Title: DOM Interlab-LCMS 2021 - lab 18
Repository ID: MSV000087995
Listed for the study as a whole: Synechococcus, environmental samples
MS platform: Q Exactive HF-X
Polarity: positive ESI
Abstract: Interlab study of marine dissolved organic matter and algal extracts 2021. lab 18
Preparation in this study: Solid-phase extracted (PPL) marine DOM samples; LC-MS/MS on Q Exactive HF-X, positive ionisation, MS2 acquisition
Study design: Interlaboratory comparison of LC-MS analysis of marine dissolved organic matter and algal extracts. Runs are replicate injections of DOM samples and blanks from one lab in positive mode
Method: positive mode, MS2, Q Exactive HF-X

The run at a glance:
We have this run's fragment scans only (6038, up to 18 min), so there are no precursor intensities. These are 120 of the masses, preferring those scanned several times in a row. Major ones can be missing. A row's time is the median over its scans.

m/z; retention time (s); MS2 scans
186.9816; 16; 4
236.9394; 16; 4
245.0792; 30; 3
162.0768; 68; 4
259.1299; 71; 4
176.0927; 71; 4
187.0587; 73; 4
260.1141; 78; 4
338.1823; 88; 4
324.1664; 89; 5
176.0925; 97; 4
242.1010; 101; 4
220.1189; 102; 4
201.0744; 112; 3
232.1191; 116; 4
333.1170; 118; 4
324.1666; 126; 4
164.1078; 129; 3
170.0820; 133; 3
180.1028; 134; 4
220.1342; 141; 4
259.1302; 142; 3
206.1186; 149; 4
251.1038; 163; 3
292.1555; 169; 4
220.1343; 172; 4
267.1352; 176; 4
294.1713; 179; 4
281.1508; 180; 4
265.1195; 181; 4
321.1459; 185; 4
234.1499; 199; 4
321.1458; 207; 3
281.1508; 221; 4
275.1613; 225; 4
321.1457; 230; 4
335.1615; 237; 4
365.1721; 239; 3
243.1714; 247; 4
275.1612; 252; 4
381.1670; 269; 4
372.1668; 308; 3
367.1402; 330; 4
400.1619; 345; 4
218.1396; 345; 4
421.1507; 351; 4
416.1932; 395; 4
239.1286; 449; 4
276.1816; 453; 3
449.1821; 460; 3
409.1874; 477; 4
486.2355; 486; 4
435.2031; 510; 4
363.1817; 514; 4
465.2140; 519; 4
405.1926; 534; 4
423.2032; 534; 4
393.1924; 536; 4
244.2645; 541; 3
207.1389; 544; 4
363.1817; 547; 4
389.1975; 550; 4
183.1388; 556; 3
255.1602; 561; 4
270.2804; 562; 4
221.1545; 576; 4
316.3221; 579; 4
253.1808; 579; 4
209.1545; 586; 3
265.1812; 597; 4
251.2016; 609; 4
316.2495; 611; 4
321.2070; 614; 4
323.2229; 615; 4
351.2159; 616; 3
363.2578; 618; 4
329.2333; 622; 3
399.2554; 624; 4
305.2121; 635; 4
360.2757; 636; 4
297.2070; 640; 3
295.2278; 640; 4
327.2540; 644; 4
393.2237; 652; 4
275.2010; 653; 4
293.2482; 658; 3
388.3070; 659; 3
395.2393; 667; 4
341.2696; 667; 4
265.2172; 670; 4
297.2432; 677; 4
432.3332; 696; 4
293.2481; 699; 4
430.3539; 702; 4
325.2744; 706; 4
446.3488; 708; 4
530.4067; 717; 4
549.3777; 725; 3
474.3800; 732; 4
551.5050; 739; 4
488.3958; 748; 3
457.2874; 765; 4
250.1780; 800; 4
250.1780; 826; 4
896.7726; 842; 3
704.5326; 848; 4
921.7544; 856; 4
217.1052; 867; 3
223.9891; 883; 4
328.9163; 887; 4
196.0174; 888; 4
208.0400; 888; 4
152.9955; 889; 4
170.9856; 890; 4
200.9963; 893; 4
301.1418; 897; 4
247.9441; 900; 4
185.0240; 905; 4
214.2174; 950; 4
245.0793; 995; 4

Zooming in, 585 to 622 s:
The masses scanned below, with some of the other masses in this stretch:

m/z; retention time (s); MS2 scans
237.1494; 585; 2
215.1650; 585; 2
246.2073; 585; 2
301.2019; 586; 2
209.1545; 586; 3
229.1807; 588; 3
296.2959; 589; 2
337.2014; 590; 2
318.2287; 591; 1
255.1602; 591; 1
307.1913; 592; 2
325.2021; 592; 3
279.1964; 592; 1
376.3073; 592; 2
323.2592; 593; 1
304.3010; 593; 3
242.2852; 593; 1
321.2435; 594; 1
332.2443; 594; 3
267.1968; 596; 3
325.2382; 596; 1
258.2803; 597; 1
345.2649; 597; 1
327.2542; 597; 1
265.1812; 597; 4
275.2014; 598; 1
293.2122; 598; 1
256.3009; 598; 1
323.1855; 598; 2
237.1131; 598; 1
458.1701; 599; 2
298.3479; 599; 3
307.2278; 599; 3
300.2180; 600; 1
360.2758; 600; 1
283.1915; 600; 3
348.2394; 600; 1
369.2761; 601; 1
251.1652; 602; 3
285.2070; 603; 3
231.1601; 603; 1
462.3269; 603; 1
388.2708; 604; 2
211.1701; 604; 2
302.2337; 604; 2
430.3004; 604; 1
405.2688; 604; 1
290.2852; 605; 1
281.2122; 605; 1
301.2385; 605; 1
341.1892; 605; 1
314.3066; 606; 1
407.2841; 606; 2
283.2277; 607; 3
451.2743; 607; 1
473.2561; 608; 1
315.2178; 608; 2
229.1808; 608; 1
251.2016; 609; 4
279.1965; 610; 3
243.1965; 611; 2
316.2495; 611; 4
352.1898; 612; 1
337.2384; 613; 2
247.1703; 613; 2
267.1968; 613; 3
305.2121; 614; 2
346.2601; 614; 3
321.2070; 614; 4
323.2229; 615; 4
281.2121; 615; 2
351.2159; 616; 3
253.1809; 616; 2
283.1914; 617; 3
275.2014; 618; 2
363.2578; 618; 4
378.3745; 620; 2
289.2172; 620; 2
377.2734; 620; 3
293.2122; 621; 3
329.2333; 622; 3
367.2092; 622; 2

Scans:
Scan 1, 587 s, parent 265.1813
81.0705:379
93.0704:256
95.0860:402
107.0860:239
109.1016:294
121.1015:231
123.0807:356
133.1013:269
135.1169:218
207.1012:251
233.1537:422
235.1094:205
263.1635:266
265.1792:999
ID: Ion formula C16H25O3+; adduct and structure open.
Assigned peaks: m/z 81.0705 C6H9+; m/z 93.0704 C7H9+; m/z 95.0860 C7H11+; m/z 107.0860 C8H11+; m/z 109.1016 C8H13+; m/z 121.1015 C9H13+; m/z 123.0807 C8H11O+; m/z 133.1013 C10H13+; m/z 135.1169 C10H15+; m/z 207.1012 C12H15O3+ loss of C4H10; m/z 233.1537 C15H21O2+ loss of CH4O; m/z 265.1792 C16H25O3+ precursor

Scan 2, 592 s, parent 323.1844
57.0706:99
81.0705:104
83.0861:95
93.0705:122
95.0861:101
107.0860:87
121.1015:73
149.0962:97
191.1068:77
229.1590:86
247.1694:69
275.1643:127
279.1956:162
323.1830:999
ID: Precursor loses CO2 to 279.1956. Low-mass fragments fit 121.1015 C9H13+, 107.0860 C8H11+, 95.0861 C7H11+, 93.0705 C7H9+, 83.0861 C6H11+, 81.0705 C6H9+, 57.0706 C4H9+. Tentative formulas, best first: C18H27O5+ 0.35.

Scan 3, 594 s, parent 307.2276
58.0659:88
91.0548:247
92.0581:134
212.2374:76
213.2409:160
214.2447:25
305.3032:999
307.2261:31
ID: Tentative composition C19H31O3+. Some main peaks are unassigned, so the spectrum may be mixed.

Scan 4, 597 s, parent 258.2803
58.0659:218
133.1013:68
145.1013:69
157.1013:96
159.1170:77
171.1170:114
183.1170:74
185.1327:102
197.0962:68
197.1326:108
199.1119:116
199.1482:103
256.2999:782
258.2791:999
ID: Tentative composition C16H36NO+.

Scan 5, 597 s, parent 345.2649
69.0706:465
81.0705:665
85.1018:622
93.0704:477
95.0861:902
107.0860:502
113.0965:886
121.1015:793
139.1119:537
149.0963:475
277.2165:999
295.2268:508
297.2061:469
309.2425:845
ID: Ion C19H37O5+, likely [M+H]+ of C19H36O5; structure open.
Assigned peaks: m/z 69.0706 C5H9+; m/z 81.0705 C6H9+; m/z 85.1018 C6H13+; m/z 93.0704 C7H9+; m/z 95.0861 C7H11+; m/z 107.0860 C8H11+; m/z 113.0965 C7H13O+; m/z 121.1015 C9H13+; m/z 139.1119 C9H15O+; m/z 149.0963 C10H13O+; m/z 277.2165 C18H29O2+; m/z 295.2268 C18H31O3+; m/z 297.2061 C17H29O4+; m/z 309.2425 C19H33O3+ loss of 2 H2O

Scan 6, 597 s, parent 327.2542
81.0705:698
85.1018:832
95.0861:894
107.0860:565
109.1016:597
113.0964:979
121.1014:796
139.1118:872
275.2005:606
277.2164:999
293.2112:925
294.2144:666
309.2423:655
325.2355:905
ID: Ion C19H35O4+, likely [M+H]+ of C19H34O4; structure open.
Assigned peaks: m/z 81.0705 C6H9+; m/z 85.1018 C6H13+; m/z 95.0861 C7H11+; m/z 107.0860 C8H11+; m/z 109.1016 C8H13+; m/z 113.0964 C7H13O+; m/z 121.1014 C9H13+; m/z 139.1118 C9H15O+; m/z 275.2005 C18H27O2+; m/z 277.2164 C18H29O2+; m/z 293.2112 C18H29O3+; m/z 309.2423 C19H33O3+ loss of H2O

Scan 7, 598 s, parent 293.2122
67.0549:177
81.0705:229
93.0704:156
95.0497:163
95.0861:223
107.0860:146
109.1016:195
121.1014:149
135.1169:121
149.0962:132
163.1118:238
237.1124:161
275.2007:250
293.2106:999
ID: Ion formula C18H29O3+; adduct and structure open.
Assigned peaks: m/z 67.0549 C5H7+; m/z 81.0705 C6H9+; m/z 93.0704 C7H9+; m/z 95.0497 C6H7O+; m/z 95.0861 C7H11+; m/z 107.0860 C8H11+; m/z 109.1016 C8H13+; m/z 121.1014 C9H13+; m/z 135.1169 C10H15+; m/z 149.0962 C10H13O+; m/z 163.1118 C11H15O+; m/z 275.2007 C18H27O2+ loss of H2O; m/z 293.2106 C18H29O3+ precursor

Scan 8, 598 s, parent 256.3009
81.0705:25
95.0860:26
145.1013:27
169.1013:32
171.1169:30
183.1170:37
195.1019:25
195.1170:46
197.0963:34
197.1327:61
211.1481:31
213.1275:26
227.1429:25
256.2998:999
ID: No annotation.

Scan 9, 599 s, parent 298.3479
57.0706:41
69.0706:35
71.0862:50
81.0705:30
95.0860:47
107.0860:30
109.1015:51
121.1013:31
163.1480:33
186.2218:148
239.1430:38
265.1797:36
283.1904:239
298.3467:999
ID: Tentative composition C20H44N+.

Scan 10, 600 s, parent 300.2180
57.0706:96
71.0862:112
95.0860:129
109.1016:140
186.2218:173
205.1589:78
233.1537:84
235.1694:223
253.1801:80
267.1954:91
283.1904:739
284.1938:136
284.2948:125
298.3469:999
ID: Ion C16H30NO4+, likely [M+NH4]+ of C16H26O4; structure open.
Assigned peaks: m/z 57.0706 C4H9+; m/z 71.0862 C5H11+; m/z 95.0860 C7H11+; m/z 109.1016 C8H13+; m/z 186.2218 C12H28N+; m/z 205.1589 C14H21O+; m/z 233.1537 C15H21O2+; m/z 235.1694 C15H23O2+; m/z 253.1801 C15H25O3+ loss of CH5NO; m/z 283.1904 C16H27O4+ loss of NH3

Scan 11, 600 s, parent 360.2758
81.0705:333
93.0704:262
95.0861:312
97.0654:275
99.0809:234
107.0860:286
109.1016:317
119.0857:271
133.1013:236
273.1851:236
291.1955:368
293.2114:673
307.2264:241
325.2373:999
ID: Ion C19H38NO5+, likely [M+NH4]+ of C19H34O5; structure open.
Assigned peaks: m/z 81.0705 C6H9+; m/z 93.0704 C7H9+; m/z 95.0861 C7H11+; m/z 97.0654 C6H9O+; m/z 99.0809 C6H11O+; m/z 107.0860 C8H11+; m/z 109.1016 C8H13+; m/z 119.0857 C9H11+; m/z 133.1013 C10H13+; m/z 293.2114 C18H29O3+; m/z 307.2264 C19H31O3+ loss of 2 H2O + NH3; m/z 325.2373 C19H33O4+ loss of H2O + NH3

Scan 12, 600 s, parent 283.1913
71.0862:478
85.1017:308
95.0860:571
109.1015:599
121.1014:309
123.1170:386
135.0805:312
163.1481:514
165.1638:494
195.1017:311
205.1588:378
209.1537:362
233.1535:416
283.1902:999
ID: Elutes with scan 10, and the two masses fit one molecule, C16H26O4, as [M+NH4]+ there and [M+H]+ here. So this ion is probably C16H27O4+.
Assigned peaks: m/z 71.0862 C5H11+; m/z 85.1017 C6H13+; m/z 95.0860 C7H11+; m/z 109.1015 C8H13+; m/z 121.1014 C9H13+; m/z 123.1170 C9H15+; m/z 135.0805 C9H11O+; m/z 163.1481 C12H19+; m/z 165.1638 C12H21+; m/z 195.1017 C11H15O3+ loss of C5H12O; m/z 205.1588 C14H21O+ loss of C2H6O3; m/z 209.1537 C13H21O2+ loss of C3H6O2; m/z 233.1535 C15H21O2+; m/z 283.1902 C16H27O4+ precursor

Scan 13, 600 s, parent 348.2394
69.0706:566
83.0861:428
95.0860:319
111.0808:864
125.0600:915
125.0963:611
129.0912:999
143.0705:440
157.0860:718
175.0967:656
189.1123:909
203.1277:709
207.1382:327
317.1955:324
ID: Ion C17H34NO6+, likely [M+NH4]+ of C17H30O6; structure open.
Assigned peaks: m/z 69.0706 C5H9+; m/z 83.0861 C6H11+; m/z 95.0860 C7H11+; m/z 111.0808 C7H11O+; m/z 125.0600 C7H9O2+; m/z 125.0963 C8H13O+; m/z 129.0912 C7H13O2+; m/z 143.0705 C7H11O3+; m/z 157.0860 C8H13O3+; m/z 175.0967 C8H15O4+; m/z 189.1123 C9H17O4+; m/z 203.1277 C10H19O4+; m/z 317.1955 C16H29O6+ loss of CH5N

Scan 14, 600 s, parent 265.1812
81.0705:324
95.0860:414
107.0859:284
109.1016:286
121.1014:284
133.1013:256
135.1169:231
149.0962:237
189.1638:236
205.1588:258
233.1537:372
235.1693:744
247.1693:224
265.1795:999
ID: Ion formula C16H25O3+; adduct and structure open.
Assigned peaks: m/z 81.0705 C6H9+; m/z 95.0860 C7H11+; m/z 107.0859 C8H11+; m/z 109.1016 C8H13+; m/z 121.1014 C9H13+; m/z 133.1013 C10H13+; m/z 135.1169 C10H15+; m/z 149.0962 C10H13O+; m/z 189.1638 C14H21+ loss of C2H4O3; m/z 205.1588 C14H21O+ loss of C2H4O2; m/z 233.1537 C15H21O2+ loss of CH4O; m/z 235.1693 C15H23O2+ loss of CH2O; m/z 247.1693 C16H23O2+ loss of H2O; m/z 265.1795 C16H25O3+ precursor

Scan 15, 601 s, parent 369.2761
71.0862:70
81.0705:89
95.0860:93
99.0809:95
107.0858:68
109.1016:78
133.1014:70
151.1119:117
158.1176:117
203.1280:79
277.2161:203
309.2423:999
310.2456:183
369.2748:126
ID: Tentative formulas, best first: C20H37N2O4+ 0.55. If right, neutral C20H36N2O4, [M+H]+. Assuming C20H37N2O4+: assigned product ions: 309.2423 C19H33O3+, 277.2161 C18H29O2+, 203.1280 C10H19O4+, 158.1176 C8H16NO2+, 151.1119 C10H15O+, 133.1014 C10H13+, 109.1016 C8H13+, 107.0858 C8H11+, 99.0809 C6H11O+, 95.0860 C7H11+, 81.0705 C6H9+, 71.0862 C5H11+.

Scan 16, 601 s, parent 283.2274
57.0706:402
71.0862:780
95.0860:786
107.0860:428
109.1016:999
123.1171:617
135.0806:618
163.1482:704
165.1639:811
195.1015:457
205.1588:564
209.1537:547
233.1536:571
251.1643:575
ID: Tentative composition C17H31O3+.
Assigned peaks: m/z 57.0706 C4H9+; m/z 71.0862 C5H11+; m/z 95.0860 C7H11+; m/z 107.0860 C8H11+; m/z 109.1016 C8H13+; m/z 123.1171 C9H15+; m/z 135.0806 C9H11O+; m/z 163.1482 C12H19+; m/z 165.1639 C12H21+; m/z 205.1588 C14H21O+; m/z 209.1537 C13H21O2+ loss of C4H10O

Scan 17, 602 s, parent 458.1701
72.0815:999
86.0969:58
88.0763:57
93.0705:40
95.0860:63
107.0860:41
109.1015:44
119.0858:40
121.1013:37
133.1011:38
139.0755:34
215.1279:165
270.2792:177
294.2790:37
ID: Low-mass fragments fit 95.0860 C7H11+, 88.0763 C4H10NO+, 86.0969 C5H12N+, 72.0815 C4H10N+. Tentative formulas, best first: C17H32NO11S+ 0.09.

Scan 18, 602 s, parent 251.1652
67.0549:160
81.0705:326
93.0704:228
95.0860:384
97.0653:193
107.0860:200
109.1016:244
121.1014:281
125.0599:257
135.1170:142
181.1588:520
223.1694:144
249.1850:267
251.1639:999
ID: Ion formula C15H23O3+; adduct and structure open.
Assigned peaks: m/z 67.0549 C5H7+; m/z 81.0705 C6H9+; m/z 93.0704 C7H9+; m/z 95.0860 C7H11+; m/z 97.0653 C6H9O+; m/z 107.0860 C8H11+; m/z 109.1016 C8H13+; m/z 121.1014 C9H13+; m/z 125.0599 C7H9O2+; m/z 135.1170 C10H15+; m/z 181.1588 C12H21O+ loss of C3H2O2; m/z 223.1694 C14H23O2+ loss of CO; m/z 251.1639 C15H23O3+ precursor

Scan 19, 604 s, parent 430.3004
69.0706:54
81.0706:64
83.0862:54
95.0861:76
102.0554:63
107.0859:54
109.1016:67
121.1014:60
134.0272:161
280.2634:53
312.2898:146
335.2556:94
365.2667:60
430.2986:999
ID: Low-mass fragments fit 121.1014 C9H13+, 109.1016 C8H13+, 107.0859 C8H11+, 102.0554 C4H8NO2+, 95.0861 C7H11+, 83.0862 C6H11+, 81.0706 C6H9+, 69.0706 C5H9+.

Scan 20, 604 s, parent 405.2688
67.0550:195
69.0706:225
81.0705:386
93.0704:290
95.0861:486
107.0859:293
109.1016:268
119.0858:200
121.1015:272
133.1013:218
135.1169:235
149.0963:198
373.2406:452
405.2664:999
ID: Precursor loses CH4O to 373.2406. Low-mass fragments fit 135.1169 C10H15+, 133.1013 C10H13+, 121.1015 C9H13+, 119.0858 C9H11+, 109.1016 C8H13+, 107.0859 C8H11+, 95.0861 C7H11+, 93.0704 C7H9+, 81.0705 C6H9+, 69.0706 C5H9+, 67.0550 C5H7+. Tentative formulas, best first: C21H41O5S+ 0.24.

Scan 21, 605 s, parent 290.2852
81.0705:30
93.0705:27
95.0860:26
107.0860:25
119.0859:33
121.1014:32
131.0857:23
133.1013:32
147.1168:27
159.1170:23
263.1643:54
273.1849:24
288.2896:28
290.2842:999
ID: Low-mass fragments fit 147.1168 C11H15+, 133.1013 C10H13+, 121.1014 C9H13+, 119.0859 C9H11+, 107.0860 C8H11+, 95.0860 C7H11+, 93.0705 C7H9+, 81.0705 C6H9+.

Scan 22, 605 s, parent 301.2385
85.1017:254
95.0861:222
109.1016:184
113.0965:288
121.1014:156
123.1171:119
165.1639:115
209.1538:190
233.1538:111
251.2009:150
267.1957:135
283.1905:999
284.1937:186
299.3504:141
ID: Tentative composition C17H33O4+.
Assigned peaks: m/z 85.1017 C6H13+; m/z 95.0861 C7H11+; m/z 109.1016 C8H13+; m/z 113.0965 C7H13O+; m/z 121.1014 C9H13+; m/z 123.1171 C9H15+; m/z 165.1639 C12H21+; m/z 251.2009 C16H27O2+; m/z 267.1957 C16H27O3+

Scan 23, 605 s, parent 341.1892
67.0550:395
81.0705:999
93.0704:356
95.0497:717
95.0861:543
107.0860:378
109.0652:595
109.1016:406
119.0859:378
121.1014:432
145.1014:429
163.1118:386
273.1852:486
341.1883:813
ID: Tentative formulas, best first: C18H30O4P+ 0.61. If right, neutral C18H29O4P, [M+H]+. Assuming C18H30O4P+: fragments: 163.1118 C11H15O+, 145.1014 C11H13+, 121.1014 C9H13+, 119.0859 C9H11+, 109.1016 C8H13+, 109.0652 C7H9O+, 107.0860 C8H11+, 95.0861 C7H11+, 95.0497 C6H7O+, 93.0704 C7H9+, 81.0705 C6H9+, 67.0550 C5H7+.

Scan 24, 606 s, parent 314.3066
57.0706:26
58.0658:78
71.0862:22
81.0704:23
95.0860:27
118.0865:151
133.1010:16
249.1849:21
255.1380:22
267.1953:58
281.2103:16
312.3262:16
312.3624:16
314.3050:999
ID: Tentative composition C19H40NO2+.
Assigned peaks: m/z 57.0706 C4H9+; m/z 58.0658 C3H8N+; m/z 71.0862 C5H11+; m/z 81.0704 C6H9+; m/z 95.0860 C7H11+; m/z 118.0865 C5H12NO2+; m/z 133.1010 C10H13+; m/z 314.3050 C19H40NO2+ precursor

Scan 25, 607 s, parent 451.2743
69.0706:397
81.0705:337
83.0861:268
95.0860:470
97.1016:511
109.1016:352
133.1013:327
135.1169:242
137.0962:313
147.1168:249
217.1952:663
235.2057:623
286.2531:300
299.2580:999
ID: Low-mass fragments fit 147.1168 C11H15+, 135.1169 C10H15+, 133.1013 C10H13+, 109.1016 C8H13+, 97.1016 C7H13+, 95.0860 C7H11+, 83.0861 C6H11+, 81.0705 C6H9+, 69.0706 C5H9+.

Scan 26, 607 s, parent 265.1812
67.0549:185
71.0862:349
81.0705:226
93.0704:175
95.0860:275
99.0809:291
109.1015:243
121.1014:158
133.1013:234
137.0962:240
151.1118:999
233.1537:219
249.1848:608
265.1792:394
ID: Ion formula C16H25O3+; adduct and structure open.
Assigned peaks: m/z 67.0549 C5H7+; m/z 71.0862 C5H11+; m/z 81.0705 C6H9+; m/z 93.0704 C7H9+; m/z 95.0860 C7H11+; m/z 99.0809 C6H11O+; m/z 109.1015 C8H13+; m/z 121.1014 C9H13+; m/z 133.1013 C10H13+; m/z 137.0962 C9H13O+; m/z 151.1118 C10H15O+; m/z 233.1537 C15H21O2+ loss of CH4O; m/z 265.1792 C16H25O3+ precursor

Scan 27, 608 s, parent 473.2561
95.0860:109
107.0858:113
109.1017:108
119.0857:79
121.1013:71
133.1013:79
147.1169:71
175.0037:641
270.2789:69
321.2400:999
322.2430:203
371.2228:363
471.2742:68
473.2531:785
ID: Low-mass fragments fit 147.1169 C11H15+, 133.1013 C10H13+, 121.1013 C9H13+, 119.0857 C9H11+, 109.1017 C8H13+, 107.0858 C8H11+, 95.0860 C7H11+.

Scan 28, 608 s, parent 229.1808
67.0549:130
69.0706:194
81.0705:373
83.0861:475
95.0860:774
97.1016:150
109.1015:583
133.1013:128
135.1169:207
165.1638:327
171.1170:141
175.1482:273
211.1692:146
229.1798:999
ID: Ion formula C13H25O3+; adduct and structure open.
Assigned peaks: m/z 67.0549 C5H7+; m/z 69.0706 C5H9+; m/z 81.0705 C6H9+; m/z 83.0861 C6H11+; m/z 95.0860 C7H11+; m/z 97.1016 C7H13+; m/z 109.1015 C8H13+; m/z 133.1013 C10H13+; m/z 135.1169 C10H15+; m/z 165.1638 C12H21+ loss of CH2O2 + H2O; m/z 175.1482 C13H19+ loss of 3 H2O; m/z 211.1692 C13H23O2+ loss of H2O; m/z 229.1798 C13H25O3+ precursor

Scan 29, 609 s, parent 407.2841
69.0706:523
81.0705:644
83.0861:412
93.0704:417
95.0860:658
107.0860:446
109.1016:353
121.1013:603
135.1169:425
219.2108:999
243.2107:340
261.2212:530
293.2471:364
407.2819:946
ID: Low-mass fragments fit 135.1169 C10H15+, 121.1013 C9H13+, 109.1016 C8H13+, 107.0860 C8H11+, 95.0860 C7H11+, 93.0704 C7H9+, 83.0861 C6H11+, 81.0705 C6H9+, 69.0706 C5H9+. Tentative formulas, best first: C21H43O5S+ 0.40.

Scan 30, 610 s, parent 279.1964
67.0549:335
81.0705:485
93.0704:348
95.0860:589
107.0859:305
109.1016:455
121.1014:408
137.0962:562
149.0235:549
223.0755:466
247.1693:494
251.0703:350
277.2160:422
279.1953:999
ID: Ion formula C17H27O3+; adduct and structure open.
Assigned peaks: m/z 67.0549 C5H7+; m/z 81.0705 C6H9+; m/z 93.0704 C7H9+; m/z 95.0860 C7H11+; m/z 107.0859 C8H11+; m/z 109.1016 C8H13+; m/z 121.1014 C9H13+; m/z 137.0962 C9H13O+; m/z 247.1693 C16H23O2+ loss of CH4O; m/z 279.1953 C17H27O3+ precursor

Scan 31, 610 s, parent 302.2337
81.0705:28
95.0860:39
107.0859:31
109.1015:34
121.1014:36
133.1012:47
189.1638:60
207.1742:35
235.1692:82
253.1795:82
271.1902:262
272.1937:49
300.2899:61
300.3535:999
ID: Ion C16H32NO4+, likely [M+NH4]+ of C16H28O4; structure open. Some main peaks are unassigned, so the spectrum may be mixed.

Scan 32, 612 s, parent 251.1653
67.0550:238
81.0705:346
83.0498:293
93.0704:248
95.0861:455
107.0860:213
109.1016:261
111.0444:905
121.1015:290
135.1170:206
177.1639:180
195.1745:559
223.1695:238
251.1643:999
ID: Ion formula C15H23O3+; adduct and structure open.
Assigned peaks: m/z 67.0550 C5H7+; m/z 81.0705 C6H9+; m/z 83.0498 C5H7O+; m/z 93.0704 C7H9+; m/z 95.0861 C7H11+; m/z 107.0860 C8H11+; m/z 109.1016 C8H13+; m/z 111.0444 C6H7O2+; m/z 121.1015 C9H13+; m/z 135.1170 C10H15+; m/z 177.1639 C13H21+ loss of C2H2O3; m/z 195.1745 C13H23O+ loss of C2O2; m/z 223.1695 C14H23O2+ loss of CO; m/z 251.1643 C15H23O3+ precursor

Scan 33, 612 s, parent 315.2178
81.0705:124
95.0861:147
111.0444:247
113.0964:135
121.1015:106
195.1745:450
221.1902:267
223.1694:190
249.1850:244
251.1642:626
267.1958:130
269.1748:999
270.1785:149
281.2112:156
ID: Ion C17H31O5+, likely [M+H]+ of C17H30O5; structure open.
Assigned peaks: m/z 81.0705 C6H9+; m/z 95.0861 C7H11+; m/z 111.0444 C6H7O2+; m/z 113.0964 C7H13O+; m/z 121.1015 C9H13+; m/z 195.1745 C13H23O+; m/z 221.1902 C15H25O+ loss of C2H6O4; m/z 223.1694 C14H23O2+ loss of C3H8O3; m/z 249.1850 C16H25O2+; m/z 251.1642 C15H23O3+; m/z 267.1958 C16H27O3+ loss of CH4O2; m/z 269.1748 C15H25O4+ loss of C2H6O

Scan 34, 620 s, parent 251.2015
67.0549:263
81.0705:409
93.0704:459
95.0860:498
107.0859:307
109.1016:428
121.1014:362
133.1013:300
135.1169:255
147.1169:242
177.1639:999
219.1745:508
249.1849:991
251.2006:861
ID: Ion C16H27O2+, likely [M+H]+ of C16H26O2; structure open.
Assigned peaks: m/z 67.0549 C5H7+; m/z 81.0705 C6H9+; m/z 93.0704 C7H9+; m/z 95.0860 C7H11+; m/z 107.0859 C8H11+; m/z 109.1016 C8H13+; m/z 121.1014 C9H13+; m/z 133.1013 C10H13+; m/z 135.1169 C10H15+; m/z 147.1169 C11H15+; m/z 177.1639 C13H21+ loss of C3H6O2; m/z 219.1745 C15H23O+ loss of CH4O; m/z 251.2006 C16H27O2+ precursor

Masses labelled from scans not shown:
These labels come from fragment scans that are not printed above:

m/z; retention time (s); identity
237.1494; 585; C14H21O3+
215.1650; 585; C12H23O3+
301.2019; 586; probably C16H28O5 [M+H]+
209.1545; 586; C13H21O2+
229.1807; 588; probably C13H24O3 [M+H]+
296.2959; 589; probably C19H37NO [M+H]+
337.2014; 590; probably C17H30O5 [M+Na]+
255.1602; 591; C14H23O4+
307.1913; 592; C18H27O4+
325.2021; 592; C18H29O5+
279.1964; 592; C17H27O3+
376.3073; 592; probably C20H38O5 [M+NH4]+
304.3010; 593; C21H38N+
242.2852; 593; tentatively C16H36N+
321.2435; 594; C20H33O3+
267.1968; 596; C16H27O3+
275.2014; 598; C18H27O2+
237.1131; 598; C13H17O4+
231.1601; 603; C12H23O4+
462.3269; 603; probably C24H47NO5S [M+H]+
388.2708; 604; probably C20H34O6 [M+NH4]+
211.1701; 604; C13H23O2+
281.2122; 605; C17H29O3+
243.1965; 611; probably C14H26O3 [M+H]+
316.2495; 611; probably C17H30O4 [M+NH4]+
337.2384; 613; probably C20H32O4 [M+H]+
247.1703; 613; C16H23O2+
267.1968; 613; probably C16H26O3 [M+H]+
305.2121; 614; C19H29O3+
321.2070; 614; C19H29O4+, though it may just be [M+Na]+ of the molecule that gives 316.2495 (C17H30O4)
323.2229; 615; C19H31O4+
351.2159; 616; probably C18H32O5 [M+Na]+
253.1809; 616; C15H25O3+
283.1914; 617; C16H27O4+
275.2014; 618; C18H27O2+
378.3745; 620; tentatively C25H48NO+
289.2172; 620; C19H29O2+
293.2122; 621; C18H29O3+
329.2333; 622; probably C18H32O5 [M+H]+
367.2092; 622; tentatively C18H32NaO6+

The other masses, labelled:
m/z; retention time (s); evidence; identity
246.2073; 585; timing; probably [M+NH4]+ of the molecule that gives 229.1807 (C13H24O3)
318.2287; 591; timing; probably [M+NH4]+ of the molecule that gives 301.2019 (C16H28O5)
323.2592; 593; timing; probably [M+H-2H2O]+ of the molecule that gives 376.3073 (C20H38O5)
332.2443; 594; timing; probably [M+NH4]+ of the molecule that gives 337.2014 (C17H30O5)
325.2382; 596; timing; probably [M+H-H2O]+ of the molecule that gives 360.2758 (C19H34O5)
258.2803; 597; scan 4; tentatively C16H36NO+
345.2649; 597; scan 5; probably C19H36O5 [M+H]+
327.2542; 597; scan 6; probably C19H34O4 [M+H]+
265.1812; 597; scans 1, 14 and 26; C16H25O3+
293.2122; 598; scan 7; C18H29O3+
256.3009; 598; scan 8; unknown
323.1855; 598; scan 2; unknown
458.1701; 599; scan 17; unknown
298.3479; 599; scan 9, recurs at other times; tentatively C20H44N+ (perhaps background, or a peak's tail)
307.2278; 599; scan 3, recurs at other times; tentatively C19H31O3+ (the spectrum may be mixed) (perhaps background, or a peak's tail)
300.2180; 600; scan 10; probably C16H26O4 [M+NH4]+
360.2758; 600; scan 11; probably C19H34O5 [M+NH4]+
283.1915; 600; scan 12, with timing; probably [M+H]+ of the molecule that gives 300.2180 (C16H26O4)
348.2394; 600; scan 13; probably C17H30O6 [M+NH4]+
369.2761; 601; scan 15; unknown
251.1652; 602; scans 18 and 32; C15H23O3+
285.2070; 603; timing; probably [M+H]+ of the molecule that gives 302.2337 (C16H28O4)
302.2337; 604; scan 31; probably C16H28O4 [M+NH4]+ (the spectrum may be mixed)
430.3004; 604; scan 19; unknown
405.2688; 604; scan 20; unknown
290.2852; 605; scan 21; unknown
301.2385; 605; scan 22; tentatively C17H33O4+
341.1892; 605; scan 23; unknown
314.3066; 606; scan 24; tentatively C19H40NO2+
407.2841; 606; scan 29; unknown
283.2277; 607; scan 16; tentatively C17H31O3+
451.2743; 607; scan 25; unknown
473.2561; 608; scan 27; unknown
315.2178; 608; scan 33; probably C17H30O5 [M+H]+
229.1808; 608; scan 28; C13H25O3+
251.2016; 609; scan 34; probably C16H26O2 [M+H]+
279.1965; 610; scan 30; C17H27O3+
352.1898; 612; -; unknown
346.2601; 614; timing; probably [M+NH4]+ of the molecule that gives 351.2159 (C18H32O5)
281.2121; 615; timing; probably [M+H-H2O]+ of the molecule that gives 316.2495 (C17H30O4)
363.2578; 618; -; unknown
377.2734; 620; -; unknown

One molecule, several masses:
- At 586 s, 2 masses probably come from one molecule, C16H28O5: 301.2019 [M+H]+ and 318.2287 [M+NH4]+.
- At 588 s, 2 masses probably come from one molecule, C13H24O3: 229.1807 [M+H]+ and 246.2073 [M+NH4]+.
- At 590 s, 2 masses probably come from one molecule, C17H30O5: 337.2014 [M+Na]+ and 332.2443 [M+NH4]+.
- At 592 s, 2 masses probably come from one molecule, C20H38O5: 376.3073 [M+NH4]+ and 323.2592 [M+H-2H2O]+.
- At 600 s, 2 masses probably come from one molecule, C16H26O4: 300.2180 [M+NH4]+ and 283.1915 [M+H]+.
- At 600 s, 2 masses probably come from one molecule, C19H34O5: 360.2758 [M+NH4]+ and 325.2382 [M+H-H2O]+.
- At 604 s, 2 masses probably come from one molecule, C16H28O4: 302.2337 [M+NH4]+ and 285.2070 [M+H]+.
- At 611 s, 2 masses probably come from one molecule, C17H30O4: 316.2495 [M+NH4]+ and 281.2121 [M+H-H2O]+.
- At 616 s, 2 masses probably come from one molecule, C18H32O5: 351.2159 [M+Na]+ and 346.2601 [M+NH4]+.